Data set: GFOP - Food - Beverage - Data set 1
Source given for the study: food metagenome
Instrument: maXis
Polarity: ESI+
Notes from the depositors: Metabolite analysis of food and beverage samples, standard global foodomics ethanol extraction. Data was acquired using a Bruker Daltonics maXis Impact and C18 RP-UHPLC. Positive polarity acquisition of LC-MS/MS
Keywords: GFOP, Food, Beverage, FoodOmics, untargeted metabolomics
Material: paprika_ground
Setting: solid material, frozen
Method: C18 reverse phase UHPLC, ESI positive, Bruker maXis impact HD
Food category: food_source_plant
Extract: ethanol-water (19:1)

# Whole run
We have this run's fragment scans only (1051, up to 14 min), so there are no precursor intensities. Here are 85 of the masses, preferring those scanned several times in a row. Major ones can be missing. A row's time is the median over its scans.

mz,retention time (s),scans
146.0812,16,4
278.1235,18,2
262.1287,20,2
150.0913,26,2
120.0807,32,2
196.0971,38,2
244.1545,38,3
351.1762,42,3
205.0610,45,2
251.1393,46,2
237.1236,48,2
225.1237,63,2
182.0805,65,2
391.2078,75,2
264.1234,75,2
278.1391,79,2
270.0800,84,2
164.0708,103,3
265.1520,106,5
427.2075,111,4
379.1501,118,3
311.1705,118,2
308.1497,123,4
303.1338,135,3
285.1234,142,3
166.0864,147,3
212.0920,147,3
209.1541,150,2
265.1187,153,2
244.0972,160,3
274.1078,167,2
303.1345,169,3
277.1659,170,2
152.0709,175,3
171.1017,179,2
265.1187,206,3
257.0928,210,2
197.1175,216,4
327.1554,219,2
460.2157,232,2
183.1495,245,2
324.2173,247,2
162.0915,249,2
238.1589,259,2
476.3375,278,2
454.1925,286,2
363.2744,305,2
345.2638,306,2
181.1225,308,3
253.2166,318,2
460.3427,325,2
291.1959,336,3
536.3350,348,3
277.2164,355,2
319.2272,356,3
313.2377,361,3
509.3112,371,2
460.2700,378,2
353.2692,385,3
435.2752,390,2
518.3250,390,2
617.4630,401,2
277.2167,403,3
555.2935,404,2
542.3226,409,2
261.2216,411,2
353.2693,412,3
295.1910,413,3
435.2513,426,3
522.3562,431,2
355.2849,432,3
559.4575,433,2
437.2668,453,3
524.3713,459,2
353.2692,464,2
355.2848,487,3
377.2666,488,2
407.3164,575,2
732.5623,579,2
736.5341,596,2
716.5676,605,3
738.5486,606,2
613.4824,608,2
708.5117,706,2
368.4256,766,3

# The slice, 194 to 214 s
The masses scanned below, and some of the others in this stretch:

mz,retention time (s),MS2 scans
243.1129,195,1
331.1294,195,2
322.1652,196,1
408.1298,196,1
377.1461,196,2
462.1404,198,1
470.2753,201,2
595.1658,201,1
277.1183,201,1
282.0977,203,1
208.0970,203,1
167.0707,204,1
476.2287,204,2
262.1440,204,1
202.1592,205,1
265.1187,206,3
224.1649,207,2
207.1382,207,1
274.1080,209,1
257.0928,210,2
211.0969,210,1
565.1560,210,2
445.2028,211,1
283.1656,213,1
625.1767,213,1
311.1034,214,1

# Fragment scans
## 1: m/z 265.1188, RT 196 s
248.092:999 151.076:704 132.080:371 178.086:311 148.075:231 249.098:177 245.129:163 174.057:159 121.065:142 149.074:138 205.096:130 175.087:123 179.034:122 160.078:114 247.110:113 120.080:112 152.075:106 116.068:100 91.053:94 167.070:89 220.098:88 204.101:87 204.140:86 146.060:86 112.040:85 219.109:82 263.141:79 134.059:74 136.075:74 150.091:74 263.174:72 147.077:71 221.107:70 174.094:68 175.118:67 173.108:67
Ion C13H17N2O4+, likely [M+H]+ of C13H16N2O4; structure open.
Assigned peaks: 91.053: C7H7+ | 112.040: C5H6NO2+ | 120.080: C8H10N+ | 121.065: C8H9O+ | 132.080: C9H10N+ | 134.059: C8H8NO+ | 136.075: C8H10NO+ | 146.060: C9H8NO+ | 147.077: C5H11N2O3+ | 148.075: C9H10NO+ | 150.091: C9H12NO+ | 151.076: C9H11O2+ | 167.070: C9H11O3+ | 173.108: C11H13N2+ | 175.087: C10H11N2O+ | 178.086: C10H12NO2+ | 179.034: C9H7O4+ | 248.092: C13H14NO4+
Chance of each structure for C13H16N2O4 [M+H]+: COc1ccc(C2=NNC(=O)CC2CO)cc1OC (11%) | other (89%)

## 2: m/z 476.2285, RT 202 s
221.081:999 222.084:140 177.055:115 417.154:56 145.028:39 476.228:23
Tentative composition C25H34NO8+.
Assigned peaks: 177.055: C10H9O3+ | 221.081: C12H13O4+ | 417.154: C22H25O8+ | 476.228: C25H34NO8+ precursor

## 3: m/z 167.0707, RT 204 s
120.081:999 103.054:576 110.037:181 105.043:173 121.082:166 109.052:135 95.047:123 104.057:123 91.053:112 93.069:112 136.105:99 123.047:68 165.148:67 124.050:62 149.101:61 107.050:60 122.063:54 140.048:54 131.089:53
Precursor loses CH2O2 + H2O to 103.054, C2H2O3 to 93.069. By mass alone: 107.050 C7H7O+, 103.054 C8H7+.

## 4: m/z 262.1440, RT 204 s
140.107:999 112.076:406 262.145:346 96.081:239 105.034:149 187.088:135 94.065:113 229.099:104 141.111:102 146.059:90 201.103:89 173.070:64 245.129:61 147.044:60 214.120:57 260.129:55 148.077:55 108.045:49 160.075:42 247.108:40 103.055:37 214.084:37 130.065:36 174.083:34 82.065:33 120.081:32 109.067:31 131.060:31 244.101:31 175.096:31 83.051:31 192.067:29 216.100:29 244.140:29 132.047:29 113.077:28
Ion C15H20NO3+, likely [M+H]+ of C15H19NO3; structure open. Class: Benzene and substituted derivatives.
Assigned peaks: 94.065: C6H8N+ | 96.081: C6H10N+ | 105.034: C7H5O+ | 108.045: C6H6NO+ | 112.076: C6H10NO+ | 140.107: C8H14NO+ | 146.059: C9H8NO+ | 147.044: C9H7O2+ | 148.077: C9H10NO+ | 160.075: C10H10NO+ | 262.145: C15H20NO3+ precursor
Chance of each structure for C15H19NO3 [M+H]+: CN1C2CC(OC(=O)c3ccccc3)CC1C(O)C2 (18%) | CN1C2CC(O)CC1C(OC(=O)c1ccccc1)C2 (10%) | other (72%)

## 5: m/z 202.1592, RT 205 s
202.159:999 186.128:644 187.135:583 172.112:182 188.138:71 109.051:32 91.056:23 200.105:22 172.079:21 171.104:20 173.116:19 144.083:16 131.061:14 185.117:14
Ion formula C14H20N+; adduct and structure open.
Assigned peaks: 172.112: C12H14N+ | 186.128: C13H16N+ | 187.135: C13H17N+• | 202.159: C14H20N+ precursor

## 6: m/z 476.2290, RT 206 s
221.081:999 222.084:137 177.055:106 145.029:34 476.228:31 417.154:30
Tentative composition C25H34NO8+.
Assigned peaks: 177.055: C10H9O3+ | 221.081: C12H13O4+ | 476.228: C25H34NO8+ precursor

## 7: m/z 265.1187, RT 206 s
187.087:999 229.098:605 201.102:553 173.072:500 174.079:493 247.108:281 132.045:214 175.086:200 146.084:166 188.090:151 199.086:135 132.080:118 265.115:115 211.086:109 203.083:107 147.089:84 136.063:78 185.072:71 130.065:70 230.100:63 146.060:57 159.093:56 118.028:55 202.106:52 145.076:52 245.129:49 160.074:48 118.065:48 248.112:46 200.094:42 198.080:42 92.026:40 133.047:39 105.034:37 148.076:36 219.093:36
Ion C13H17N2O4+, likely [M+H]+ of C13H16N2O4; structure open.
Assigned peaks: 118.028: C7H4NO+ | 118.065: C8H8N+ | 130.065: C9H8N+ | 132.045: C8H6NO+ | 132.080: C9H10N+ | 145.076: C9H9N2+ | 146.060: C9H8NO+ | 146.084: C9H10N2+• | 159.093: C10H11N2+ | 173.072: C10H9N2O+ | 174.079: C10H10N2O+• | 175.086: C10H11N2O+ | 187.087: C11H11N2O+ | 199.086: C12H11N2O+ | 201.102: C12H13N2O+ | 211.086: C13H11N2O+ | 229.098: C13H13N2O2+ | 247.108: C13H15N2O3+ | 265.115: C13H17N2O4+ precursor
Chance of each structure for C13H16N2O4 [M+H]+: 1-(6-methylquinoxalin-2-yl)butane-1,2,3,4-tetrol, Cc1ccc2nc(C(O)C(O)C(O)CO)cnc2c1 (9%) | Cn1c(=O)c(CC(O)C(O)CO)nc2ccccc21 (in silico) (4%) | other (87%)

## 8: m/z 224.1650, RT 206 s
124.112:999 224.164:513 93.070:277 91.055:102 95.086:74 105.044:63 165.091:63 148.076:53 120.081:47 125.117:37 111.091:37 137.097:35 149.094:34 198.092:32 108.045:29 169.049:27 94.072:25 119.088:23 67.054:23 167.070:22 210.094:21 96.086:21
[M+H]+ of C13H21NO2; a weak lead is Tropigline, CC=C(C)C(=O)OC1CC2CCC(C1)N2C or something close to it. Class: Tropane alkaloids.
Assigned peaks: 91.055: C7H7+ | 93.070: C7H9+ | 95.086: C7H11+ | 120.081: C8H10N+ | 124.112: C8H14N+ | 165.091: C10H13O2+ | 224.164: C13H22NO2+ precursor
Chance of each structure for C13H21NO2 [M+H]+: Tropigline, CC=C(C)C(=O)OC1CC2CCC(C1)N2C (49%) | CC=C(C)C(=O)OC12CCCC(CC1)N2C (4%) | other (47%)

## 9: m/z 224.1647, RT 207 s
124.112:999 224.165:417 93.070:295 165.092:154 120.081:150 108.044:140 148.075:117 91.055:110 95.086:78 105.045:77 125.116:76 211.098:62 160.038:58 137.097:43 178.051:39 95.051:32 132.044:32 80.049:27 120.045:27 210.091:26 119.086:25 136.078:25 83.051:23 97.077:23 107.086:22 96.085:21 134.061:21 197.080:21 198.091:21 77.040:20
Tentatively Tropigline, CC=C(C)C(=O)OC1CC2CCC(C1)N2C (C13H21NO2, [M+H]+). Class: Tropane alkaloids. This scan alone may not settle the call.
Assigned peaks: 91.055: C7H7+ | 93.070: C7H9+ | 95.086: C7H11+ | 108.044: C6H6NO+ | 120.081: C8H10N+ | 124.112: C8H14N+ | 224.165: C13H22NO2+ precursor
Chance of each structure for C13H21NO2 [M+H]+: Tropigline, CC=C(C)C(=O)OC1CC2CCC(C1)N2C (54%) | CC=C(C)C(=O)OC12CCCC(CC1)N2C (5%) | other (41%)

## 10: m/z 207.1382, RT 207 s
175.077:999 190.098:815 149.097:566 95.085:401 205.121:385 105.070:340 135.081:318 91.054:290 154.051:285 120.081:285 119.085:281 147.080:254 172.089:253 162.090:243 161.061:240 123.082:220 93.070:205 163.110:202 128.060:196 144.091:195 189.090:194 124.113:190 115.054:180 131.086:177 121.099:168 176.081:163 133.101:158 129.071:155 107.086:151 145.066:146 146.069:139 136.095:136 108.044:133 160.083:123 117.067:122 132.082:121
By mass alone: 135.081 C9H11O+, 133.101 C10H13+, 119.085 C9H11+, 107.086 C8H11+, 105.070 C8H9+, 95.085 C7H11+, 93.070 C7H9+, 91.054 C7H7+.

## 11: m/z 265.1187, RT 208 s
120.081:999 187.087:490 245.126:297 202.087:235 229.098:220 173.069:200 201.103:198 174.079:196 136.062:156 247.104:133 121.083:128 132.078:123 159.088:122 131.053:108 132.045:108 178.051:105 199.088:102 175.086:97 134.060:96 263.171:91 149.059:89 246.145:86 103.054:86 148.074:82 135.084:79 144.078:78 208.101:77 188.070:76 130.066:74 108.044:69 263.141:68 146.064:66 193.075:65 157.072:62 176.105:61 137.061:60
Tentative composition C13H17N2O4+.
Assigned peaks: 103.054: C8H7+ | 108.044: C6H6NO+ | 120.081: C8H10N+ | 130.066: C9H8N+ | 132.045: C8H6NO+ | 134.060: C8H8NO+ | 137.061: C8H9O2+ | 149.059: C9H9O2+ | 174.079: C10H10N2O+• | 175.086: C10H11N2O+ | 187.087: C11H11N2O+ | 188.070: C11H10NO2+ | 201.103: C12H13N2O+ | 202.087: C12H12NO2+ | 229.098: C13H13N2O2+

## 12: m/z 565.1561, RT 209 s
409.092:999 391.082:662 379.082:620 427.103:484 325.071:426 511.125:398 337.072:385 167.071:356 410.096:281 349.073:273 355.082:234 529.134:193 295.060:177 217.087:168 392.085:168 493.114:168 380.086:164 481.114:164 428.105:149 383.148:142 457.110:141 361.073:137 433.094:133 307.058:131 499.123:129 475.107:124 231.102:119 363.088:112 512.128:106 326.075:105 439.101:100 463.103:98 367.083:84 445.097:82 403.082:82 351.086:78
Ion formula C26H29O14+; adduct and structure open.

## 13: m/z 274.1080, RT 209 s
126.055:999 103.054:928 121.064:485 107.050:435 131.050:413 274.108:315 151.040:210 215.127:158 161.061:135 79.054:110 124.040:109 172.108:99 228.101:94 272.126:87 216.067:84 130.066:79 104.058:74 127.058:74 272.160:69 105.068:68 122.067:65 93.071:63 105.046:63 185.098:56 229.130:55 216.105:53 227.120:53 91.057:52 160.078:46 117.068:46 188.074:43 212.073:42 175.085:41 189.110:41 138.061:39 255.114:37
Ion formula C15H16NO4+; adduct and structure open.
Assigned peaks: 79.054: C6H7+ | 93.071: C7H9+ | 103.054: C8H7+ | 107.050: C7H7O+ | 121.064: C8H9O+ | 124.040: C6H6NO2+ | 126.055: C6H8NO2+ | 130.066: C9H8N+ | 131.050: C9H7O+ | 274.108: C15H16NO4+ precursor
Chance of each structure for C15H15NO4 [M+H]+: Cc1c(O)c(=O)ccn1C(Cc1ccccc1)C(=O)O (14%) | other (86%)

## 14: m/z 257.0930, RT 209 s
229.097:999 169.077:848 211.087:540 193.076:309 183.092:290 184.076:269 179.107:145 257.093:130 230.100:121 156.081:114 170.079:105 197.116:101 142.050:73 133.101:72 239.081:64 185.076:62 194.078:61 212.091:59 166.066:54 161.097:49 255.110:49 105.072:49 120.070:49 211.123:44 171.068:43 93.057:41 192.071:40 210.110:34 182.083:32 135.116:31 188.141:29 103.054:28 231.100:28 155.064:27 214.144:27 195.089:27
Ion C14H13N2O3+, likely [M+H]+ of C14H12N2O3; structure open.
Assigned peaks: 142.050: C6H8NO3+ | 156.081: C11H10N+ | 166.066: C12H8N+ | 169.077: C11H9N2+ | 183.092: C12H11N2+ | 184.076: C12H10NO+ | 193.076: C13H9N2+ | 211.087: C13H11N2O+ | 229.097: C13H13N2O2+ | 239.081: C14H11N2O2+ | 257.093: C14H13N2O3+ precursor
Chance of each structure for C14H12N2O3 [M+H]+: dichotomine A, CC(O)c1nc(C(=O)O)cc2c1[nH]c1ccccc12 (28%) | other (72%)

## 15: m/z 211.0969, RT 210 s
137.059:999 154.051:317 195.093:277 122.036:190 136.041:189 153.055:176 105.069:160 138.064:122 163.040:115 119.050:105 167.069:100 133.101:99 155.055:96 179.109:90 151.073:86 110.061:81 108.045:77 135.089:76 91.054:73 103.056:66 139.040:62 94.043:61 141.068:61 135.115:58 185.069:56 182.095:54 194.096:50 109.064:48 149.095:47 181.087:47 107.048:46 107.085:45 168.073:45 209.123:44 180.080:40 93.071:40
Ion formula C11H15O4+; adduct and structure open.
Assigned peaks: 91.054: C7H7+ | 93.071: C7H9+ | 105.069: C8H9+ | 107.048: C7H7O+ | 107.085: C8H11+ | 109.064: C7H9O+ | 119.050: C8H7O+ | 122.036: C7H6O2+• | 133.101: C10H13+ | 137.059: C8H9O2+ | 139.040: C7H7O3+ | 153.055: C8H9O3+ | 181.087: C10H13O3+
Chance of each structure for C11H14O4 [M+H]+: COC(=O)CCc1ccc(O)c(OC)c1 (5%) | ethyl 2-(4-hydroxy-3-methoxyphenyl)acetate, CCOC(=O)Cc1ccc(O)c(OC)c1 (4%) | 1-hydroxy-4-(4-hydroxy-3-methoxyphenyl)butan-2-one, COc1cc(CCC(=O)CO)ccc1O (3%) | other (88%)

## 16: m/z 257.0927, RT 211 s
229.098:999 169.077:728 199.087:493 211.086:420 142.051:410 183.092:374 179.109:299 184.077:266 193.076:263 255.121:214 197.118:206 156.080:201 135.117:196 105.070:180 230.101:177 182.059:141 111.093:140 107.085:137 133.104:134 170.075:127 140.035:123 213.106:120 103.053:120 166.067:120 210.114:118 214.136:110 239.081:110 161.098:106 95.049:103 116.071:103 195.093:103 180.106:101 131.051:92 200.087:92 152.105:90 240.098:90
Ion formula C14H13N2O3+; adduct and structure open.
Assigned peaks: 95.049: C6H7O+ | 105.070: C8H9+ | 140.035: C6H6NO3+ | 169.077: C11H9N2+ | 183.092: C12H11N2+ | 184.077: C12H10NO+ | 193.076: C13H9N2+ | 199.087: C12H11N2O+ | 211.086: C13H11N2O+ | 229.098: C13H13N2O2+

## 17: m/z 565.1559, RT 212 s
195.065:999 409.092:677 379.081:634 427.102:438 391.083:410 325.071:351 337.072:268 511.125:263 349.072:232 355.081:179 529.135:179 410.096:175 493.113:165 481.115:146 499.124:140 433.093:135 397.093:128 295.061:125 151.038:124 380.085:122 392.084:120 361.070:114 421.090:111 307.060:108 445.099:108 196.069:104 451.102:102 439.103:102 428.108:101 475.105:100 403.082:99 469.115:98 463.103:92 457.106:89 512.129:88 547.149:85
Isoschaftoside, O=c1cc(-c2ccc(O)cc2)oc2c(C3OC(CO)C(O)C(O)C3O)c(O)c(C3OCC(O)C(O)C3O)c(O)c12 or a close isomer (C26H28O14, [M+H]+). Class: Flavonoids.
Assigned peaks: 151.038: C8H7O3+ | 195.065: C10H11O4+ | 295.061: C17H11O5+ | 307.060: C18H11O5+ | 325.071: C18H13O6+ | 355.081: C19H15O7+ | 397.093: C21H17O8+ | 403.082: C23H15O7+ | 427.102: C22H19O9+ | 433.093: C24H17O8+ | 439.103: C23H19O9+ | 445.099: C18H21O13+ | 451.102: C24H19O9+ | 463.103: C25H19O9+ | 469.115: C24H21O10+ | 493.113: C26H21O10+ | 499.124: C25H23O11+ | 511.125: C26H23O11+ | 529.135: C26H25O12+
Chance of each structure for C26H28O14 [M+H]+: Isoschaftoside, O=c1cc(-c2ccc(O)cc2)oc2c(C3OC(CO)C(O)C(O)C3O)c(O)c(C3OCC(O)C(O)C3O)c(O)c12 (31%) | Schaftoside, O=c1cc(-c2ccc(O)cc2)oc2c(C3OCC(O)C(O)C3O)c(O)c(C3OC(CO)C(O)C(O)C3O)c(O)c12 (27%) | Apigenin 6-C-glucoside 8-C-arabinoside, O=c1cc(-c2ccc(O)cc2)oc2c(C3OC(CO)C(O)C3O)c(O)c(C3OC(CO)C(O)C(O)C3O)c(O)c12 (4%) | O=c1c(C2OCC(O)C(O)C2O)c(-c2ccc(O)cc2)oc2cc(O)c(C3OC(CO)C(O)C(O)C3O)c(O)c12 (3%) | other (35%)

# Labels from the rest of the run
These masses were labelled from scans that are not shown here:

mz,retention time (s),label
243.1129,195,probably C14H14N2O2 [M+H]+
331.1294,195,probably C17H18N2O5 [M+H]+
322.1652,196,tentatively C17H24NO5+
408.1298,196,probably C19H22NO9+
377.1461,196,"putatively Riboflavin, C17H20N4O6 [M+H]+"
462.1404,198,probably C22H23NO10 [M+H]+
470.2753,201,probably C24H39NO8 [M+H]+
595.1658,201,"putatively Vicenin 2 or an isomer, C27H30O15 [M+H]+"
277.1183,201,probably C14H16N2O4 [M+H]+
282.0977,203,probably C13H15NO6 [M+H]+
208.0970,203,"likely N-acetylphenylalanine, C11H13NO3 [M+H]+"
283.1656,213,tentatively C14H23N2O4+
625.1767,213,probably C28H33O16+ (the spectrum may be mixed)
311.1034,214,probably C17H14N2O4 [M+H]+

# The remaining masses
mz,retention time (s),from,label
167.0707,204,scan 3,unlabelled
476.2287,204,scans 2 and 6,tentatively C25H34NO8+
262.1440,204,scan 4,probably C15H19NO3 [M+H]+
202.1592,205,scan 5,C14H20N+
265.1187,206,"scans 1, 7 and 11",probably C13H16N2O4 [M+H]+
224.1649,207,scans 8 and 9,"tentatively Tropigline or an isomer, C13H21NO2 [M+H]+"
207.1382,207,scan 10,unlabelled
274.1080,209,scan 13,C15H16NO4+
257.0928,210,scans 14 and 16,probably C14H12N2O3 [M+H]+
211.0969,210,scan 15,C11H15O4+
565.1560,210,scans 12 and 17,"Isoschaftoside or an isomer, C26H28O14 [M+H]+"
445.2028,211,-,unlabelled